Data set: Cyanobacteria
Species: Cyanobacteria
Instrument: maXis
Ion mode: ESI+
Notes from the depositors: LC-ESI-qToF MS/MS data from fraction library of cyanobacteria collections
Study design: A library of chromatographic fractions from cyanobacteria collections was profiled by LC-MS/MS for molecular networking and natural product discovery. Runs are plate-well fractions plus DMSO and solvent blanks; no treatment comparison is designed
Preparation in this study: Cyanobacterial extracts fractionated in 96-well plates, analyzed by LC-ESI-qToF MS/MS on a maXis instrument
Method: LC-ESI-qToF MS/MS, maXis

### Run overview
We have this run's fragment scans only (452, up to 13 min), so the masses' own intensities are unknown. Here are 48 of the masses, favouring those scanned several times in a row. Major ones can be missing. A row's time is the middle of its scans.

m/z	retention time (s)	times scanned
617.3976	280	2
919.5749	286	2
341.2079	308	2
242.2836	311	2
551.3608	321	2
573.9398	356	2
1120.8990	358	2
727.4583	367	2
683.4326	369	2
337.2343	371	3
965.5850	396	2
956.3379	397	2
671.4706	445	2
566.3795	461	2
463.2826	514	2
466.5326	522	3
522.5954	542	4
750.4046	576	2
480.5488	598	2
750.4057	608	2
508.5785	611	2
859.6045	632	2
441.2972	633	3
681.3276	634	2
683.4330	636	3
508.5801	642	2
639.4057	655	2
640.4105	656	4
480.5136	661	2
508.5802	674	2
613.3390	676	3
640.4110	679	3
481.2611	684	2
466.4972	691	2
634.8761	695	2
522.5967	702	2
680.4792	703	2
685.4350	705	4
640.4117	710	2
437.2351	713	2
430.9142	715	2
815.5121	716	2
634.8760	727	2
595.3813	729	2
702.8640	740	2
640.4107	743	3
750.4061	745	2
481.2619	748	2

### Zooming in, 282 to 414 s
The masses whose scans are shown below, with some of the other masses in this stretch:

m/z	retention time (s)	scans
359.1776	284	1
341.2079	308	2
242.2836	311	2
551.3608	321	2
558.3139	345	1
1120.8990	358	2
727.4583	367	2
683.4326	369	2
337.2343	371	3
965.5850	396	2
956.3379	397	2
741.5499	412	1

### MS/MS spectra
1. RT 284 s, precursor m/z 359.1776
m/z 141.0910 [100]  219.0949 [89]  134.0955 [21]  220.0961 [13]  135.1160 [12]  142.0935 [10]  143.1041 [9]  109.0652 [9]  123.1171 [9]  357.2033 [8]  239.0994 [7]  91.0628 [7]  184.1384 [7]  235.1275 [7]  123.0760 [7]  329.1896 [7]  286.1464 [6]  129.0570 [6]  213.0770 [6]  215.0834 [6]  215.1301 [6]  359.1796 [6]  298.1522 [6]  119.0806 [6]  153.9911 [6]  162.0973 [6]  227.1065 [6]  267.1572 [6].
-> Ion formula probably C20H27N2O2S+.
Ranked candidates for C20H26N2O2S [M+H]+: COC(=CC(=O)N(C)C(Cc1ccccc1)c1nccs1)CC(C)C 45%; something else 55%
Fragment ions: 109.0652 C7H9O+; 119.0806 C4H11N2O2+; 123.1171 C9H15+; 134.0955 C9H12N+; 135.1160 C10H15+; 141.0910 C8H13O2+; 219.0949 C12H15N2S+ (loss of C8H12O2); 227.1065 C15H15O2+ (loss of C5H12N2S); 235.1275 C13H19N2S+ (loss of C7H8O2); 359.1796 C20H27N2O2S+ precursor

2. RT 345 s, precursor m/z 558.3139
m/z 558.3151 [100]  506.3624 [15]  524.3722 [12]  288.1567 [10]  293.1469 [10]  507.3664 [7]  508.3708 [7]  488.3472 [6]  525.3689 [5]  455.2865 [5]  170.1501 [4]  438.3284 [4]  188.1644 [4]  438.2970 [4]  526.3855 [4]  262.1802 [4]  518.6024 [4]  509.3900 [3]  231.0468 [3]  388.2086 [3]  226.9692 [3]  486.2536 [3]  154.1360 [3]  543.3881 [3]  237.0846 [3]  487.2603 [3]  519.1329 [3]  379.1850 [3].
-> Likely formula C28H45N3O7 ([M+Na]+, ion C28H45N3NaO7+). Another ion of the same compound would help confirm this.
Fragment ions: 188.1644 C10H22NO2+; 231.0468 C7H12NaO7+; 486.2536 C24H37N3NaO6+ (loss of C4H8O); 558.3151 C28H45N3NaO7+ precursor

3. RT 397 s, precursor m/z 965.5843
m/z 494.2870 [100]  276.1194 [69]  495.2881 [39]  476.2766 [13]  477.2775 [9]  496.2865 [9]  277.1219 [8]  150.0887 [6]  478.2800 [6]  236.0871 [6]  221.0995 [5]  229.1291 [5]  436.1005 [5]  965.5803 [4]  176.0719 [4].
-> Ion formula probably C56H82N2NaO10+.
Fragment ions: 150.0887 C7H13NNaO+; 176.0719 C10H10NO2+; 221.0995 C9H17O6+; 229.1291 C12H18N2NaO+; 236.0871 C10H15NNaO4+; 276.1194 C13H19NNaO4+; 965.5803 C56H82N2NaO10+ precursor

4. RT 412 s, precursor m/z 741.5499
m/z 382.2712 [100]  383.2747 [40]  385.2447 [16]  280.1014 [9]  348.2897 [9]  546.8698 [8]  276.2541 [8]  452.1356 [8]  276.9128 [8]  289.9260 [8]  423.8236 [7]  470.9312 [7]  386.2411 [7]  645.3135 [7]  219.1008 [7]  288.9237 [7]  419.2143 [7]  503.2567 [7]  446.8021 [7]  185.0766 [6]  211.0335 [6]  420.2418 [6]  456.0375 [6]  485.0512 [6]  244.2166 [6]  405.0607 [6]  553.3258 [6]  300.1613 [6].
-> Likely formula C23H37NO2 ([2M+Na]+, ion C46H74N2NaO4+). Another ion of the same compound would help confirm this.
Fragment ions: 185.0766 C7H14NaO4+; 276.2541 C15H34NO3+; 300.1613 C18H22NO3+; 419.2143 C25H32NaO4+

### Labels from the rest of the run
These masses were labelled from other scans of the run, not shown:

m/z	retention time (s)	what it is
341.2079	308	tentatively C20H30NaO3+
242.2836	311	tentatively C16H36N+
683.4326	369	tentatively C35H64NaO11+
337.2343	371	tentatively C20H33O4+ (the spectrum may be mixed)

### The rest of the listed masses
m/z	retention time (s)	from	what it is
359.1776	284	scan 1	tentatively C20H27N2O2S+
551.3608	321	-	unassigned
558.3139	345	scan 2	probably C28H45N3O7 [M+Na]+
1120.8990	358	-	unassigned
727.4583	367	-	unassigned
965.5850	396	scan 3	tentatively C56H82N2NaO10+
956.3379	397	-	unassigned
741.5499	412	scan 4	probably C23H37NO2 [2M+Na]+